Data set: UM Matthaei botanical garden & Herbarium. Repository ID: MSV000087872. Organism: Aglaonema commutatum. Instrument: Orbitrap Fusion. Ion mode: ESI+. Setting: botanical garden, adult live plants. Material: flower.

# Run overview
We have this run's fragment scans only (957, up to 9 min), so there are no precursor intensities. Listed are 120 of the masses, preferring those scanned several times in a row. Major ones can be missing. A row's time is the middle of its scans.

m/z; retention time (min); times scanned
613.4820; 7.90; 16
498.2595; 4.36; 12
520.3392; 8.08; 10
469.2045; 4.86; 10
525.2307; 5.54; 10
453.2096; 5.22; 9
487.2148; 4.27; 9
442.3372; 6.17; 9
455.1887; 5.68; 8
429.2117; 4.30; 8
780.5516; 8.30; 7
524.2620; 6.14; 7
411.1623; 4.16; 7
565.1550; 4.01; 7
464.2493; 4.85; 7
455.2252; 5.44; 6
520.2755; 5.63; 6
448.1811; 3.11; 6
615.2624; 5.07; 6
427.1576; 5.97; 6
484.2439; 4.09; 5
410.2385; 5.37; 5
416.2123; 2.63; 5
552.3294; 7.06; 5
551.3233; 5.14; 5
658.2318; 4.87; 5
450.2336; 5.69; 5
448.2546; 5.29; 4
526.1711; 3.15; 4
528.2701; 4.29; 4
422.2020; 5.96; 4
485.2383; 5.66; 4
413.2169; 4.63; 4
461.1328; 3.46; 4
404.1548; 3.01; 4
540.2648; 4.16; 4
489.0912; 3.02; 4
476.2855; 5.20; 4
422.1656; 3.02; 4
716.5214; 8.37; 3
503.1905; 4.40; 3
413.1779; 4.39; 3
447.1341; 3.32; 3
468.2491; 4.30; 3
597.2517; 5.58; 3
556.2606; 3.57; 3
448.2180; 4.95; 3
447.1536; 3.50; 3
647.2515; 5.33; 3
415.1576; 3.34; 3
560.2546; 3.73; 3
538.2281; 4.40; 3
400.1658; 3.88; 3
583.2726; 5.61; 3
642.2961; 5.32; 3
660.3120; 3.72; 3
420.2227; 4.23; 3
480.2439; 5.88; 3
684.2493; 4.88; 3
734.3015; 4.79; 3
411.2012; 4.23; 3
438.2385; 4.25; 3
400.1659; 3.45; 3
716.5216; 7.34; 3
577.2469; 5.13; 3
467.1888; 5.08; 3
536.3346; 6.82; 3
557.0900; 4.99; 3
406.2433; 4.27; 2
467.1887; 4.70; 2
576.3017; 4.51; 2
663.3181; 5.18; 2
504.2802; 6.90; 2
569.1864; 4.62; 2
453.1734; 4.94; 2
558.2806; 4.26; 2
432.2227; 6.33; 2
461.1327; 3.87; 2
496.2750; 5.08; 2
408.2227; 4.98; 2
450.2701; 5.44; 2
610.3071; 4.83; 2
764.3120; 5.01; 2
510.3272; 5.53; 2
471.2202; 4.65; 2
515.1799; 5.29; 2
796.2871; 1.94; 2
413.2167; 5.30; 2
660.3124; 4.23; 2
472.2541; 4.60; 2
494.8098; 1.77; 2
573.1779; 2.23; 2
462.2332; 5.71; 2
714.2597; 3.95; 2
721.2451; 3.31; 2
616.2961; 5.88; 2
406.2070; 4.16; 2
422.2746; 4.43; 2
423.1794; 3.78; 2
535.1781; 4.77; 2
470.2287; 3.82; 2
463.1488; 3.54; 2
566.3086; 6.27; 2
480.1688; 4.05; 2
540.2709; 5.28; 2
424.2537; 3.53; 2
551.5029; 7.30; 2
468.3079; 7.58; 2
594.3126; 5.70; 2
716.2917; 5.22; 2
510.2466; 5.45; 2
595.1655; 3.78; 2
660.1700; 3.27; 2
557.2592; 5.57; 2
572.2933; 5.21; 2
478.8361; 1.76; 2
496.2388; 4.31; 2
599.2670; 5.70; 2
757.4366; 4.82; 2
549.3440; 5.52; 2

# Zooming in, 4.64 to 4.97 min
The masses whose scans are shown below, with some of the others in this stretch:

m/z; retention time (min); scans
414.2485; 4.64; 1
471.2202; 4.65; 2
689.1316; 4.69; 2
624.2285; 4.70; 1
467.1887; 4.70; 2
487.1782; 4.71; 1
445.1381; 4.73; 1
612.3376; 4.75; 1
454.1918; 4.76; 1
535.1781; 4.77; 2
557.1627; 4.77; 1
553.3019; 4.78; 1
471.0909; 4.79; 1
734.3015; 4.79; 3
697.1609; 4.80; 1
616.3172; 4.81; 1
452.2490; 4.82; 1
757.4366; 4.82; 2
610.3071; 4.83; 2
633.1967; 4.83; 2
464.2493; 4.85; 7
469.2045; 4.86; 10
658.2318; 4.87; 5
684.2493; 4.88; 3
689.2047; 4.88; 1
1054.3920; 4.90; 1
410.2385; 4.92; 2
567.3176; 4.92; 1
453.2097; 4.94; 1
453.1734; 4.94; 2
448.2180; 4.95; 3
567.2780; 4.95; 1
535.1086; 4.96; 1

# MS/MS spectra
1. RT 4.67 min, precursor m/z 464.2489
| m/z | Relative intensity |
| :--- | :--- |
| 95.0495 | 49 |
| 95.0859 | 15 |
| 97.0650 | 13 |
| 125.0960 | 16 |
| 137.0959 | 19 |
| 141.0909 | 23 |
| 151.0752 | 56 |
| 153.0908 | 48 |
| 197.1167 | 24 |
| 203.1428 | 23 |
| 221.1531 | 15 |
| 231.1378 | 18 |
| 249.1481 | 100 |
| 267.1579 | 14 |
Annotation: Ion C21H38NO10+, likely [M+NH4]+ of C21H34O10; structure open. (p = 0.98).
Fragment ions: 95.0495 = C6H7O+; 95.0859 = C7H11+; 97.0650 = C6H9O+; 125.0960 = C8H13O+; 137.0959 = C9H13O+; 141.0909 = C8H13O2+; 151.0752 = C9H11O2+; 153.0908 = C9H13O2+; 197.1167 = C11H17O3+; 203.1428 = C14H19O+; 221.1531 = C14H21O2+; 231.1378 = C15H19O2+; 249.1481 = C15H21O3+

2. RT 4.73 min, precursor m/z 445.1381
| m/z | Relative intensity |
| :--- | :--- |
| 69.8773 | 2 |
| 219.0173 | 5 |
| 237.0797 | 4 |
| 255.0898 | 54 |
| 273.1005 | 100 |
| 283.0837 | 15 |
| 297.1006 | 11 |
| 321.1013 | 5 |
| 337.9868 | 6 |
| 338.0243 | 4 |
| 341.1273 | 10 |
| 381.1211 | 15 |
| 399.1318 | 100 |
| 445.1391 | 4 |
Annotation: Losses from the precursor: CH2O2 to 399.1318, CH2O2 + H2O to 381.1211. Candidate ion formulas, none certain: C17H25N4O8S+, score 0.32.

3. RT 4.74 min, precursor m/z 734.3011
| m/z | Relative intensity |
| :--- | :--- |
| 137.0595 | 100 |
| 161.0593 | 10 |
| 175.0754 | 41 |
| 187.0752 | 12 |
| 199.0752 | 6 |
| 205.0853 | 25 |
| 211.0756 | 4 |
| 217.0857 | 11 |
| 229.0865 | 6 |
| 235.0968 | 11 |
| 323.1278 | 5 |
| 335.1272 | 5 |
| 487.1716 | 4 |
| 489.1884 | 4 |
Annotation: Ion C36H48NO15+, likely [M+NH4]+ of C36H44O15; structure open. (p = 0.99).
Fragment ions: 137.0595 = C8H9O2+; 161.0593 = C10H9O2+; 175.0754 = C11H11O2+; 187.0752 = C12H11O2+; 199.0752 = C13H11O2+; 205.0853 = C12H13O3+; 211.0756 = C14H11O2+; 217.0857 = C13H13O3+; 229.0865 = C14H13O3+; 235.0968 = C13H15O4+; 323.1278 = C20H19O4+; 335.1272 = C21H19O4+

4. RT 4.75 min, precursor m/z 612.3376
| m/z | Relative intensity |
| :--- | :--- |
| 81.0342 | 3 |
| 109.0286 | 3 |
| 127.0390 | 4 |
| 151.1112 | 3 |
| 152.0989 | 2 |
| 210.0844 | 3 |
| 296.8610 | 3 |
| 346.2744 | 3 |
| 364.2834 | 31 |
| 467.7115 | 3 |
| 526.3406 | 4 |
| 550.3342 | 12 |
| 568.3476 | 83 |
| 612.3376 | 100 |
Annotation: Best ion formula, uncertain: C31H50NO11+. A better scan would help confirm this. (p = 0.70).
Fragment ions: 81.0342 = C5H5O+; 127.0390 = C6H7O3+; 346.2744 = C22H36NO2+; 364.2834 = C22H38NO3+; 568.3476 = C30H50NO9+; 612.3376 = C31H50NO11+ (precursor)

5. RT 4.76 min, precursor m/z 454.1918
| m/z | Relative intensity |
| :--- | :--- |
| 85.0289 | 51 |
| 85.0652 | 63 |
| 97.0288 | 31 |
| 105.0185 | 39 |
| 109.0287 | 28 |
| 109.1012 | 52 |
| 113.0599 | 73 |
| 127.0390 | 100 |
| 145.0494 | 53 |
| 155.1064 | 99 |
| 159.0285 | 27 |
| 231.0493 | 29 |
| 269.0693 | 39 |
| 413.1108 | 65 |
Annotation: Best ion formula, uncertain: C18H32NO12+. (p = 0.83).
Fragment ions: 85.0289 = C4H5O2+; 85.0652 = C5H9O+; 97.0288 = C5H5O2+; 105.0185 = C3H5O4+; 109.0287 = C6H5O2+; 109.1012 = C8H13+; 113.0599 = C6H9O2+; 127.0390 = C6H7O3+; 145.0494 = C6H9O4+; 155.1064 = C9H15O2+; 159.0285 = C6H7O5+; 231.0493 = C9H11O7+

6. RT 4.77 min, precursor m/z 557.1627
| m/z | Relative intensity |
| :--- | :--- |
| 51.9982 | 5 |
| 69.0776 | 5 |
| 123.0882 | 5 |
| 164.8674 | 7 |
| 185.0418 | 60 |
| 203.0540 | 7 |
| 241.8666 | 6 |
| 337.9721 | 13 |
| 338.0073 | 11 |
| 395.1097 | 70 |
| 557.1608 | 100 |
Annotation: Composition C26H30NaO12+; not identified further. (p = 0.92).
Possible structures for C26H30O12 [M+Na]+ (probability): COc1cc(CC2C(=O)OCC2C(=O)c2ccc(OC3OC(CO)C(O)C(O)C3O)c(OC)c2)ccc1O, p=0.17; none of these, p=0.83
Fragment ions: 185.0418 = C6H10NaO5+; 395.1097 = C20H20NaO7+; 557.1608 = C26H30NaO12+ (precursor)

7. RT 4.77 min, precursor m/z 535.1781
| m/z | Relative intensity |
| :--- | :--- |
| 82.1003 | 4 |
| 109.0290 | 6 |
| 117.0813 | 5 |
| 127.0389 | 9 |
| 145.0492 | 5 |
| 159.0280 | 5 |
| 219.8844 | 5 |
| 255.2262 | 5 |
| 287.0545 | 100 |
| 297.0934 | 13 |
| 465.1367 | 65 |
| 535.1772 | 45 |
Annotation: Ion C24H32NaO12+, likely [M+Na]+ of C24H32O12; structure open. (p = 0.78).
Fragment ions: 109.0290 = C6H5O2+; 127.0389 = C6H7O3+; 145.0492 = C6H9O4+; 159.0280 = C6H7O5+; 287.0545 = C15H11O6+; 297.0934 = C12H18NaO7+; 465.1367 = C20H26NaO11+; 535.1772 = C24H32NaO12+ (precursor)

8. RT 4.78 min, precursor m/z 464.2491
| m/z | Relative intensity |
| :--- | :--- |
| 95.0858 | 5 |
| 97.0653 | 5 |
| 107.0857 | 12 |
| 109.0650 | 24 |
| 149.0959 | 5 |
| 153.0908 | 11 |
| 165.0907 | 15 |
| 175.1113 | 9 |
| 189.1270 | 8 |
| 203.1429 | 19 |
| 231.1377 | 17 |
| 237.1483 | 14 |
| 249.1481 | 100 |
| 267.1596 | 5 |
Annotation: Composition C21H38NO10+; not identified further. (p = 0.99).
Fragment ions: 95.0858 = C7H11+; 97.0653 = C6H9O+; 107.0857 = C8H11+; 109.0650 = C7H9O+; 149.0959 = C10H13O+; 153.0908 = C9H13O2+; 165.0907 = C10H13O2+; 175.1113 = C12H15O+; 189.1270 = C13H17O+; 203.1429 = C14H19O+; 231.1377 = C15H19O2+; 237.1483 = C14H21O3+; 249.1481 = C15H21O3+; 267.1596 = C15H23O4+

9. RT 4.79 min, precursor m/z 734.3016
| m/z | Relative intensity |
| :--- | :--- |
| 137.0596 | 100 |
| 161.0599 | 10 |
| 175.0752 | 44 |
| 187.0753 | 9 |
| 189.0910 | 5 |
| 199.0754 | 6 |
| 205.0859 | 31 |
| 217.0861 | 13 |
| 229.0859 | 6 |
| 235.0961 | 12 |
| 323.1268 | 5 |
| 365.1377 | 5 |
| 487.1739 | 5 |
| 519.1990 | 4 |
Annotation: Ion C36H48NO15+, likely [M+NH4]+ of C36H44O15; structure open. (p = 0.99).
Fragment ions: 137.0596 = C8H9O2+; 161.0599 = C10H9O2+; 175.0752 = C11H11O2+; 187.0753 = C12H11O2+; 189.0910 = C12H13O2+; 199.0754 = C13H11O2+; 205.0859 = C12H13O3+; 217.0861 = C13H13O3+; 229.0859 = C14H13O3+; 235.0961 = C13H15O4+; 323.1268 = C20H19O4+; 365.1377 = C22H21O5+

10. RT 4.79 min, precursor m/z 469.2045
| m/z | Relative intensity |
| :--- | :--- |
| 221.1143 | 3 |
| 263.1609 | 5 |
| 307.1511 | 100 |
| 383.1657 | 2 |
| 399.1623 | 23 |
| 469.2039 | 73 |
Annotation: Elutes with scan 1, and together they fit one molecule, C21H34O10, as [M+NH4]+ there and [M+Na]+ here. The ion is then C21H34NaO10+.
Fragment ions: 263.1609 = C14H24NaO3+; 307.1511 = C15H24NaO5+; 399.1623 = C17H28NaO9+; 469.2039 = C21H34NaO10+ (precursor)

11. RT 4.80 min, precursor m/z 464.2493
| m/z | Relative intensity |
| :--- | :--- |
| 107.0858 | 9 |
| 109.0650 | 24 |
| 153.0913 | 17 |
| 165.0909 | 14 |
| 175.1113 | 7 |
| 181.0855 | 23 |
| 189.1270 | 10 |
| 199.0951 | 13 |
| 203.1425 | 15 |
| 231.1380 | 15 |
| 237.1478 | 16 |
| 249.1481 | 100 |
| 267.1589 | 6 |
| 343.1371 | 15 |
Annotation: Ion C21H38NO10+, likely [M+NH4]+ of C21H34O10; structure open. (p = 0.98).
Fragment ions: 107.0858 = C8H11+; 109.0650 = C7H9O+; 153.0913 = C9H13O2+; 165.0909 = C10H13O2+; 175.1113 = C12H15O+; 181.0855 = C10H13O3+; 189.1270 = C13H17O+; 203.1425 = C14H19O+; 231.1380 = C15H19O2+; 237.1478 = C14H21O3+; 249.1481 = C15H21O3+; 267.1589 = C15H23O4+

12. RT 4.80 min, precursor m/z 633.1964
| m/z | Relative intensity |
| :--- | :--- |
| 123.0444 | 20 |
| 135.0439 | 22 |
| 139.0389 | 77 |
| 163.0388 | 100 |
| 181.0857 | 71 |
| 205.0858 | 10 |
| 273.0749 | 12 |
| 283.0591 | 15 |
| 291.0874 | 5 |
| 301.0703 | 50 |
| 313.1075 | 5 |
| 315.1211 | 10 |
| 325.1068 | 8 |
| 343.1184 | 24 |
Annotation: Ion C34H33O12+, likely [M+H]+ of C34H32O12; structure open. (p = 0.95).
Fragment ions: 123.0444 = C7H7O2+; 135.0439 = C8H7O2+; 139.0389 = C7H7O3+; 163.0388 = C9H7O3+; 181.0857 = C10H13O3+; 205.0858 = C12H13O3+; 273.0749 = C15H13O5+; 283.0591 = C16H11O5+; 291.0874 = C15H15O6+; 301.0703 = C16H13O6+; 313.1075 = C18H17O5+; 325.1068 = C19H17O5+; 343.1184 = C19H19O6+

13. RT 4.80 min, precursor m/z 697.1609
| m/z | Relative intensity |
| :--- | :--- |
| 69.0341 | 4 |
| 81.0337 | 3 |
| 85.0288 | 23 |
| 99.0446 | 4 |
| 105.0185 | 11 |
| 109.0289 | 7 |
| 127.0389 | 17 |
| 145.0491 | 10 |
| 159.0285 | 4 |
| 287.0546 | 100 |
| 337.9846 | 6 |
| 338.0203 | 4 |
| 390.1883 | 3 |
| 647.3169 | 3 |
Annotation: Ion C30H33O19+, likely [M+H]+ of C30H32O19; structure open. (p = 0.96). Class: Flavonoids.
Possible structures for C30H32O19 [M+H]+ (probability): O=C(O)CC(=O)OCC1OC(OCC2OC(Oc3c(-c4ccc(O)cc4)oc4cc(O)cc(O)c4c3=O)C(O)C(O)C2O)C(O)C(O)C1O (in silico), p=0.09; O=C(O)CC(=O)OCC1OC(Oc2c(-c3ccc(OC4OC(CO)C(O)C(O)C4O)cc3)oc3cc(O)cc(O)c3c2=O)C(O)C(O)C1O (in silico), p=0.04; Kaempferol 3-(6''-malonylglucoside)-7-glucoside, O=C(O)CC(=O)OCC1OC(Oc2c(-c3ccc(O)cc3)oc3cc(OC4OC(CO)C(O)C(O)C4O)cc(O)c3c2=O)C(O)C(O)C1O, p=0.04; none of these, p=0.83
Fragment ions: 85.0288 = C4H5O2+; 99.0446 = C5H7O2+; 105.0185 = C3H5O4+; 109.0289 = C6H5O2+; 127.0389 = C6H7O3+; 145.0491 = C6H9O4+; 159.0285 = C6H7O5+; 287.0546 = C15H11O6+

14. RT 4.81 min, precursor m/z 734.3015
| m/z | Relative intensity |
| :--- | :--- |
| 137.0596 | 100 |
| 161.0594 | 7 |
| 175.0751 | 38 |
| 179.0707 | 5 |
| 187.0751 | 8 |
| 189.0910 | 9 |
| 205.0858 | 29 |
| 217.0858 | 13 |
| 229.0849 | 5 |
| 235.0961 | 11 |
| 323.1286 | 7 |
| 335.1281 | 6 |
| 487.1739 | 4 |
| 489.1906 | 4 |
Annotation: Ion C36H48NO15+, likely [M+NH4]+ of C36H44O15; structure open. (p = 0.99).
Fragment ions: 137.0596 = C8H9O2+; 161.0594 = C10H9O2+; 175.0751 = C11H11O2+; 179.0707 = C10H11O3+; 187.0751 = C12H11O2+; 189.0910 = C12H13O2+; 205.0858 = C12H13O3+; 217.0858 = C13H13O3+; 235.0961 = C13H15O4+; 323.1286 = C20H19O4+; 335.1281 = C21H19O4+

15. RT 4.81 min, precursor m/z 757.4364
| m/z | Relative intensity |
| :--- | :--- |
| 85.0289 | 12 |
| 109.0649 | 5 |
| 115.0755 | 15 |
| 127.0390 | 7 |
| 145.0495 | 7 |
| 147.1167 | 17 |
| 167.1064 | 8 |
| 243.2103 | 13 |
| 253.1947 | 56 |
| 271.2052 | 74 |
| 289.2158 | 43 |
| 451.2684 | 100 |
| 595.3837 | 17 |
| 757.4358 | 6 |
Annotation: Ion C39H65O14+, likely [M+H]+ of C39H64O14; structure open. (p = 0.96). Class: Steroids and steroid derivatives.
Fragment ions: 85.0289 = C4H5O2+; 109.0649 = C7H9O+; 115.0755 = C6H11O2+; 127.0390 = C6H7O3+; 145.0495 = C6H9O4+; 147.1167 = C11H15+; 167.1064 = C10H15O2+; 243.2103 = C18H27+; 253.1947 = C19H25+; 271.2052 = C19H27O+; 289.2158 = C19H29O2+; 451.2684 = C25H39O7+; 595.3837 = C33H55O9+; 757.4358 = C39H65O14+ (precursor)

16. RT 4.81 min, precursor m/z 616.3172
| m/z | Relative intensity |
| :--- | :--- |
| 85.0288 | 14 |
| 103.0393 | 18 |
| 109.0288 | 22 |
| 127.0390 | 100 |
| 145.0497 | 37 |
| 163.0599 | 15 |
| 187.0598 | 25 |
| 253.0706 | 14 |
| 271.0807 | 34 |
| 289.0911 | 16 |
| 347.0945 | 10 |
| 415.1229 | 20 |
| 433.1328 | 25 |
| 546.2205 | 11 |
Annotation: Ion C26H50NO15+, likely [M+NH4]+ of C26H46O15; structure open. (p = 0.83).
Fragment ions: 85.0288 = C4H5O2+; 103.0393 = C4H7O3+; 109.0288 = C6H5O2+; 127.0390 = C6H7O3+; 145.0497 = C6H9O4+; 163.0599 = C6H11O5+; 187.0598 = C8H11O5+; 253.0706 = C12H13O6+; 271.0807 = C12H15O7+; 289.0911 = C12H17O8+

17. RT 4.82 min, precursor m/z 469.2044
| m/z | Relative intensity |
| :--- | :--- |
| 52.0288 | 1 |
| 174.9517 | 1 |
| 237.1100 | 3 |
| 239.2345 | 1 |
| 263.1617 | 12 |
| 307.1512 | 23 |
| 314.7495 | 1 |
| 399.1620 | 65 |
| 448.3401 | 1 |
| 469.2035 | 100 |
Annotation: Elutes with scan 1, and together they fit one molecule, C21H34O10, as [M+NH4]+ there and [M+Na]+ here. That would make the ion C21H34NaO10+.
Fragment ions: 237.1100 = C11H18NaO4+; 263.1617 = C14H24NaO3+; 307.1512 = C15H24NaO5+; 399.1620 = C17H28NaO9+; 469.2035 = C21H34NaO10+ (precursor)

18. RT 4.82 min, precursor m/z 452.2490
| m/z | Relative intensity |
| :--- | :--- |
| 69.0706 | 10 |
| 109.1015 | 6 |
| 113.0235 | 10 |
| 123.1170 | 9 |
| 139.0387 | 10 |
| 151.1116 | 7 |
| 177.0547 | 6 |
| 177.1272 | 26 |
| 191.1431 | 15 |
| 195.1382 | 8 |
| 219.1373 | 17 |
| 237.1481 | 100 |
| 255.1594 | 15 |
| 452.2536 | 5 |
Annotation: Ion C20H38NO10+, likely [M+NH4]+ of C20H34O10; structure open. (p = 0.96).
Fragment ions: 69.0706 = C5H9+; 109.1015 = C8H13+; 113.0235 = C5H5O3+; 123.1170 = C9H15+; 139.0387 = C7H7O3+; 151.1116 = C10H15O+; 177.0547 = C10H9O3+; 177.1272 = C12H17O+; 191.1431 = C13H19O+; 195.1382 = C12H19O2+; 219.1373 = C14H19O2+; 237.1481 = C14H21O3+; 255.1594 = C14H23O4+; 452.2536 = C20H38NO10+ (precursor)

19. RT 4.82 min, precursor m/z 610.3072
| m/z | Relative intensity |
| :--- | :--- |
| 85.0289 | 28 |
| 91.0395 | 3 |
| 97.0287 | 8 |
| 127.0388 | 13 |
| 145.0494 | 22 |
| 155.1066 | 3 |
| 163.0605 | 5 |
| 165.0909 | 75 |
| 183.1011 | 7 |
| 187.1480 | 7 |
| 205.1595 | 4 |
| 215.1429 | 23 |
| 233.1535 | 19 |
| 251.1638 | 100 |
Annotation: Ion C27H48NO14+, likely [M+NH4]+ of C27H44O14; structure open. (p = 0.98).
Fragment ions: 85.0289 = C4H5O2+; 97.0287 = C5H5O2+; 127.0388 = C6H7O3+; 145.0494 = C6H9O4+; 163.0605 = C6H11O5+; 165.0909 = C10H13O2+; 183.1011 = C10H15O3+; 187.1480 = C14H19+; 215.1429 = C15H19O+; 233.1535 = C15H21O2+; 251.1638 = C15H23O3+

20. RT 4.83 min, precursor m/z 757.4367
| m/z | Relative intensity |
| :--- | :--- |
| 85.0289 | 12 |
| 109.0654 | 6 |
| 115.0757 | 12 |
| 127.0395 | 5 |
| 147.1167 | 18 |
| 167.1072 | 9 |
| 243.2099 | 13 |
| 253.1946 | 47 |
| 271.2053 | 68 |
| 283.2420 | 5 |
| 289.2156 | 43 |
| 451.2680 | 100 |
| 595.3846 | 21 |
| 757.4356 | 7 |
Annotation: Ion C39H65O14+, likely [M+H]+ of C39H64O14; structure open. (p = 0.95). Class: Steroids and steroid derivatives.
Fragment ions: 85.0289 = C4H5O2+; 109.0654 = C7H9O+; 115.0757 = C6H11O2+; 127.0395 = C6H7O3+; 147.1167 = C11H15+; 167.1072 = C10H15O2+; 243.2099 = C18H27+; 253.1946 = C19H25+; 271.2053 = C19H27O+; 283.2420 = C21H31+; 289.2156 = C19H29O2+; 451.2680 = C25H39O7+; 595.3846 = C33H55O9+; 757.4356 = C39H65O14+ (precursor)

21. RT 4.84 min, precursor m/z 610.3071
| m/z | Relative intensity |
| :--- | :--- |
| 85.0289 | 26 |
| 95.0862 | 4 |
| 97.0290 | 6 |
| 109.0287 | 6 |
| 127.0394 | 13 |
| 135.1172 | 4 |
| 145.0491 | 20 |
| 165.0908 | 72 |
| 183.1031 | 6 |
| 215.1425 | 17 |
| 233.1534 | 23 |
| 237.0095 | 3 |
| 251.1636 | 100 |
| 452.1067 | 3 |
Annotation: Ion C27H48NO14+, likely [M+NH4]+ of C27H44O14; structure open. (p = 0.99).
Fragment ions: 85.0289 = C4H5O2+; 97.0290 = C5H5O2+; 109.0287 = C6H5O2+; 127.0394 = C6H7O3+; 135.1172 = C10H15+; 145.0491 = C6H9O4+; 165.0908 = C10H13O2+; 215.1425 = C15H19O+; 233.1534 = C15H21O2+; 251.1636 = C15H23O3+

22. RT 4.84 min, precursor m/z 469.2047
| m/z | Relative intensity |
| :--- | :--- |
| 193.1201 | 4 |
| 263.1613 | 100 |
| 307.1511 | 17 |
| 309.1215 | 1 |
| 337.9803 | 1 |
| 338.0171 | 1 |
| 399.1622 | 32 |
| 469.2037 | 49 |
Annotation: Comes out with scan 1, and the two masses fit one molecule, C21H34O10, as [M+NH4]+ there and [M+Na]+ here. That would make the ion C21H34NaO10+.
Fragment ions: 263.1613 = C14H24NaO3+; 307.1511 = C15H24NaO5+; 399.1622 = C17H28NaO9+; 469.2037 = C21H34NaO10+ (precursor)

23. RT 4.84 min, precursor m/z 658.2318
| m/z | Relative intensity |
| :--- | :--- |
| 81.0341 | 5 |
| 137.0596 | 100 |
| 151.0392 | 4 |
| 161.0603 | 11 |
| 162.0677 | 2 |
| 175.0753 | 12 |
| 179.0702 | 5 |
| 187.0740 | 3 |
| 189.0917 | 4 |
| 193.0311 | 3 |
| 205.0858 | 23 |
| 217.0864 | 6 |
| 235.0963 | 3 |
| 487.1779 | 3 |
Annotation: Best ion formula, uncertain: C33H40NO11S+. (p = 0.58).
Fragment ions: 81.0341 = C5H5O+; 137.0596 = C8H9O2+; 161.0603 = C10H9O2+; 175.0753 = C11H11O2+; 179.0702 = C10H11O3+; 189.0917 = C12H13O2+; 205.0858 = C12H13O3+; 217.0864 = C13H13O3+

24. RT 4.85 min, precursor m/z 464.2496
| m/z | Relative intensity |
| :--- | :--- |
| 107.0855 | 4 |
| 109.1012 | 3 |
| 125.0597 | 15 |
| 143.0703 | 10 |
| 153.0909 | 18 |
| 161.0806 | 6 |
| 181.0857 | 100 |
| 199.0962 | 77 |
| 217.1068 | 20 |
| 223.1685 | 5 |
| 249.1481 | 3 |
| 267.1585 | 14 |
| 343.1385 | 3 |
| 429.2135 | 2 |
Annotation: Ion C21H38NO10+, likely [M+NH4]+ of C21H34O10; structure open. A better scan would help confirm this. (p = 0.91).
Fragment ions: 125.0597 = C7H9O2+; 143.0703 = C7H11O3+; 153.0909 = C9H13O2+; 161.0806 = C7H13O4+; 181.0857 = C10H13O3+; 199.0962 = C10H15O4+; 217.1068 = C10H17O5+; 223.1685 = C14H23O2+; 267.1585 = C15H23O4+

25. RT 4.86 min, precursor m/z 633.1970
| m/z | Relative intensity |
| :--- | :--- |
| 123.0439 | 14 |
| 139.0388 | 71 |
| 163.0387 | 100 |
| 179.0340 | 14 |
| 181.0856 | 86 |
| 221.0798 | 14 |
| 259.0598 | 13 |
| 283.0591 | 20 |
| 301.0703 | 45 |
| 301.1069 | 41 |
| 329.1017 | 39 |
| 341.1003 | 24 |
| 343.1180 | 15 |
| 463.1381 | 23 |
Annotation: Ion C34H33O12+, likely [M+H]+ of C34H32O12; structure open. (p = 0.97).
Fragment ions: 123.0439 = C7H7O2+; 139.0388 = C7H7O3+; 163.0387 = C9H7O3+; 179.0340 = C9H7O4+; 181.0856 = C10H13O3+; 259.0598 = C14H11O5+; 283.0591 = C16H11O5+; 301.0703 = C16H13O6+; 301.1069 = C17H17O5+; 329.1017 = C18H17O6+; 343.1180 = C19H19O6+; 463.1381 = C26H23O8+

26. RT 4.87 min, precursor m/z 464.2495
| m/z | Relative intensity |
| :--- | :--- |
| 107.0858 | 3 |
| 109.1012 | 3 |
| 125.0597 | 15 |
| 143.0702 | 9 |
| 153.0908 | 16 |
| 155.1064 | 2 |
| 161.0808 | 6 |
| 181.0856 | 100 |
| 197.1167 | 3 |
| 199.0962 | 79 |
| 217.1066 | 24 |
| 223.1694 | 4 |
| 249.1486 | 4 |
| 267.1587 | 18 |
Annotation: Ion C21H38NO10+, likely [M+NH4]+ of C21H34O10; structure open. A better scan would help confirm this. (p = 0.91).
Fragment ions: 125.0597 = C7H9O2+; 143.0702 = C7H11O3+; 153.0908 = C9H13O2+; 161.0808 = C7H13O4+; 181.0856 = C10H13O3+; 199.0962 = C10H15O4+; 217.1066 = C10H17O5+; 249.1486 = C15H21O3+; 267.1587 = C15H23O4+

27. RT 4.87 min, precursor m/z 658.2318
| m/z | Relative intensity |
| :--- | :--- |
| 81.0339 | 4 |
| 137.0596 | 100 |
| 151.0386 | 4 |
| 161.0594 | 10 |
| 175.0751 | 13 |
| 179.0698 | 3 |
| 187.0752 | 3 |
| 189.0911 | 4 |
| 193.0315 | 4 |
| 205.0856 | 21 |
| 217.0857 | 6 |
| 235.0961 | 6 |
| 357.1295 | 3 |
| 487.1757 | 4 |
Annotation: Best ion formula, uncertain: C33H40NO11S+. (p = 0.58).
Fragment ions: 137.0596 = C8H9O2+; 161.0594 = C10H9O2+; 175.0751 = C11H11O2+; 193.0315 = C10H9O2S+; 205.0856 = C12H13O3+; 217.0857 = C13H13O3+; 235.0961 = C13H15O4+

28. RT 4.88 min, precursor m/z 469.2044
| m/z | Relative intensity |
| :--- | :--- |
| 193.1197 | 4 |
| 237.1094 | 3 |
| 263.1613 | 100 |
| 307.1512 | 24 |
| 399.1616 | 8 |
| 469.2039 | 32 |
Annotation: This mass peaks at the same time as that of scan 1, and together they fit one molecule, C21H34O10, as [M+NH4]+ there and [M+Na]+ here. The ion is then C21H34NaO10+.
Fragment ions: 193.1197 = C10H18NaO2+; 263.1613 = C14H24NaO3+; 307.1512 = C15H24NaO5+; 399.1616 = C17H28NaO9+; 469.2039 = C21H34NaO10+ (precursor)

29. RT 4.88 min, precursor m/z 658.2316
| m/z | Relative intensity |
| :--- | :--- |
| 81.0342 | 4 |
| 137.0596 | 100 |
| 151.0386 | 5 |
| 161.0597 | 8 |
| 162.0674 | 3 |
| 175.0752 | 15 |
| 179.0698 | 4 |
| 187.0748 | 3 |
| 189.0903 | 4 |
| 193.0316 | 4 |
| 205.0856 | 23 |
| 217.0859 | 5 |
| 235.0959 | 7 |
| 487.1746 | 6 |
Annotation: Best ion formula, uncertain: C33H40NO11S+. (p = 0.58).
Fragment ions: 137.0596 = C8H9O2+; 151.0386 = C8H7O3+; 161.0597 = C10H9O2+; 175.0752 = C11H11O2+; 179.0698 = C10H11O3+; 189.0903 = C12H13O2+; 205.0856 = C12H13O3+; 217.0859 = C13H13O3+; 235.0959 = C13H15O4+; 487.1746 = C29H27O7+

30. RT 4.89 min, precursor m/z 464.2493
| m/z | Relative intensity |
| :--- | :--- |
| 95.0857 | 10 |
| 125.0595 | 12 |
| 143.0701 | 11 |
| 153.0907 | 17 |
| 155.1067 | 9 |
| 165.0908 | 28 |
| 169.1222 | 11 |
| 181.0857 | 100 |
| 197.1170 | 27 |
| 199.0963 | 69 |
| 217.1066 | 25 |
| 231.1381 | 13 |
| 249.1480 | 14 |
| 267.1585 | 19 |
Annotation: Ion C21H38NO10+, likely [M+NH4]+ of C21H34O10; structure open. A better scan would help confirm this. (p = 0.90).
Fragment ions: 95.0857 = C7H11+; 125.0595 = C7H9O2+; 143.0701 = C7H11O3+; 153.0907 = C9H13O2+; 155.1067 = C9H15O2+; 165.0908 = C10H13O2+; 169.1222 = C10H17O2+; 181.0857 = C10H13O3+; 197.1170 = C11H17O3+; 199.0963 = C10H15O4+; 217.1066 = C10H17O5+; 231.1381 = C15H19O2+; 249.1480 = C15H21O3+; 267.1585 = C15H23O4+

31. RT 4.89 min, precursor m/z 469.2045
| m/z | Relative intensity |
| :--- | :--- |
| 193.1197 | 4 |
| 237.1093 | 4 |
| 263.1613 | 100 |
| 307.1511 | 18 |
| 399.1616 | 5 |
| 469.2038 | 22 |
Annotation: This mass peaks at the same time as that of scan 1, and the two masses fit one molecule, C21H34O10, as [M+NH4]+ there and [M+Na]+ here. That would make the ion C21H34NaO10+.
Fragment ions: 237.1093 = C11H18NaO4+; 263.1613 = C14H24NaO3+; 307.1511 = C15H24NaO5+; 399.1616 = C17H28NaO9+; 469.2038 = C21H34NaO10+ (precursor)

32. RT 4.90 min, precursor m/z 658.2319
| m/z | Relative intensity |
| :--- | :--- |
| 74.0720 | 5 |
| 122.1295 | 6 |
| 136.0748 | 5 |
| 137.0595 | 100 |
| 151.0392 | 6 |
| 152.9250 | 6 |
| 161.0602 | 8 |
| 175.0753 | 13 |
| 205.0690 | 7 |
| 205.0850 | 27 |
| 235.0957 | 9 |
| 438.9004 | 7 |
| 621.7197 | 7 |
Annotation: Best ion formula, uncertain: C33H40NO11S+. (p = 0.58).
Fragment ions: 136.0748 = C8H10NO+; 137.0595 = C8H9O2+; 151.0392 = C8H7O3+; 161.0602 = C10H9O2+; 175.0753 = C11H11O2+; 205.0690 = C12H13OS+; 205.0850 = C12H13O3+; 235.0957 = C13H15O4+

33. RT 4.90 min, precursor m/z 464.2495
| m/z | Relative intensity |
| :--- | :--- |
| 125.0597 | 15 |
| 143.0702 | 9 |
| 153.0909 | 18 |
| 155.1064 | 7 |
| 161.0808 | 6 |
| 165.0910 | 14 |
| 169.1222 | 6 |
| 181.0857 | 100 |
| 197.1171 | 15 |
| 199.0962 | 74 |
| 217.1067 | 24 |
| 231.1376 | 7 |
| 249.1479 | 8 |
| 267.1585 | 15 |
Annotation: Ion C21H38NO10+, likely [M+NH4]+ of C21H34O10; structure open. A better scan would help confirm this. (p = 0.90).
Fragment ions: 125.0597 = C7H9O2+; 143.0702 = C7H11O3+; 153.0909 = C9H13O2+; 155.1064 = C9H15O2+; 161.0808 = C7H13O4+; 165.0910 = C10H13O2+; 169.1222 = C10H17O2+; 181.0857 = C10H13O3+; 197.1171 = C11H17O3+; 199.0962 = C10H15O4+; 217.1067 = C10H17O5+; 231.1376 = C15H19O2+; 249.1479 = C15H21O3+; 267.1585 = C15H23O4+

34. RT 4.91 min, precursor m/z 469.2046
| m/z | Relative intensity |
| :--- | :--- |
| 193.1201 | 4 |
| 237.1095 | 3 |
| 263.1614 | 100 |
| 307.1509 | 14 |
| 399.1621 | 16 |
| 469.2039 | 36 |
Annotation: This mass peaks at the same time as that of scan 1, and the two masses fit one molecule, C21H34O10, as [M+NH4]+ there and [M+Na]+ here. That would make the ion C21H34NaO10+.
Fragment ions: 263.1614 = C14H24NaO3+; 307.1509 = C15H24NaO5+; 399.1621 = C17H28NaO9+; 469.2039 = C21H34NaO10+ (precursor)

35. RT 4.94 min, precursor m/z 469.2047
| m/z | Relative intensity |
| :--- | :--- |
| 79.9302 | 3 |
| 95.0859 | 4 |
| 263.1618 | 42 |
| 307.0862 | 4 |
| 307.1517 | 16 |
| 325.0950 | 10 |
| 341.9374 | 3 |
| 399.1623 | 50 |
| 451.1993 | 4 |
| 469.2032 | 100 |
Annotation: This mass peaks at the same time as that of scan 1, and the two masses fit one molecule, C21H34O10, as [M+NH4]+ there and [M+Na]+ here. That would make the ion C21H34NaO10+.
Fragment ions: 95.0859 = C7H11+; 263.1618 = C14H24NaO3+; 307.1517 = C15H24NaO5+; 399.1623 = C17H28NaO9+; 469.2032 = C21H34NaO10+ (precursor)

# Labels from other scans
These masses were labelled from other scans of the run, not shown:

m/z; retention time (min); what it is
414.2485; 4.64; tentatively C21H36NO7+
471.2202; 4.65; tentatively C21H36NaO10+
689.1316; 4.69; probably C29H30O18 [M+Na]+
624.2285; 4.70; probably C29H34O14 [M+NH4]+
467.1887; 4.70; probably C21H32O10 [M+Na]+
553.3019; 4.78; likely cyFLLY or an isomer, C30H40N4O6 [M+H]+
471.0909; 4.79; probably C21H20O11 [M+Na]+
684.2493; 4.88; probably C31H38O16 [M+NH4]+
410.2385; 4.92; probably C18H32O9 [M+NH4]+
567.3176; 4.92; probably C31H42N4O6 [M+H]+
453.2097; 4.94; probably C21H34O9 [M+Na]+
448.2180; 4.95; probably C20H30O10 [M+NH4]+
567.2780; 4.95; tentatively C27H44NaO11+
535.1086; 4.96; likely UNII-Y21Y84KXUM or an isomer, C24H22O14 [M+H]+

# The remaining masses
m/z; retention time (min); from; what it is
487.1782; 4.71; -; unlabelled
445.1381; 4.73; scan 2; unlabelled
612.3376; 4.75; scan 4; tentatively C31H50NO11+
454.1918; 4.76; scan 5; tentatively C18H32NO12+
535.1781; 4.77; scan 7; probably C24H32O12 [M+Na]+
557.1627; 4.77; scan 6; C26H30NaO12+
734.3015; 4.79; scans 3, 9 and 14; probably C36H44O15 [M+NH4]+
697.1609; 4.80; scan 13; probably C30H32O19 [M+H]+
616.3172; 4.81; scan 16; probably C26H46O15 [M+NH4]+
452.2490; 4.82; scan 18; probably C20H34O10 [M+NH4]+
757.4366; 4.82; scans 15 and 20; probably C39H64O14 [M+H]+
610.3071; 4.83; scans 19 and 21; probably C27H44O14 [M+NH4]+
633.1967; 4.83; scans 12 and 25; probably C34H32O12 [M+H]+
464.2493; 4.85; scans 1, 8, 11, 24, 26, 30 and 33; probably C21H34O10 [M+NH4]+
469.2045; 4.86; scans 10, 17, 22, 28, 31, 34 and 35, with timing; probably [M+Na]+ of the molecule that gives 464.2493 (C21H34O10)
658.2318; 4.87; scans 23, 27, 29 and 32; tentatively C33H40NO11S+
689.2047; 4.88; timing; probably [M+Na]+ of the molecule that gives 684.2493 (C31H38O16)
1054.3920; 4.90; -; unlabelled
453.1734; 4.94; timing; probably [M+Na]+ of the molecule that gives 448.2180 (C20H30O10)

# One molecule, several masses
- At 4.85 min, 2 masses probably come from one molecule, C21H34O10: 464.2493 [M+NH4]+ and 469.2045 [M+Na]+.
- At 4.88 min, 2 masses probably come from one molecule, C31H38O16: 684.2493 [M+NH4]+ and 689.2047 [M+Na]+.
- At 4.95 min, 2 masses probably come from one molecule, C20H30O10: 448.2180 [M+NH4]+ and 453.1734 [M+Na]+.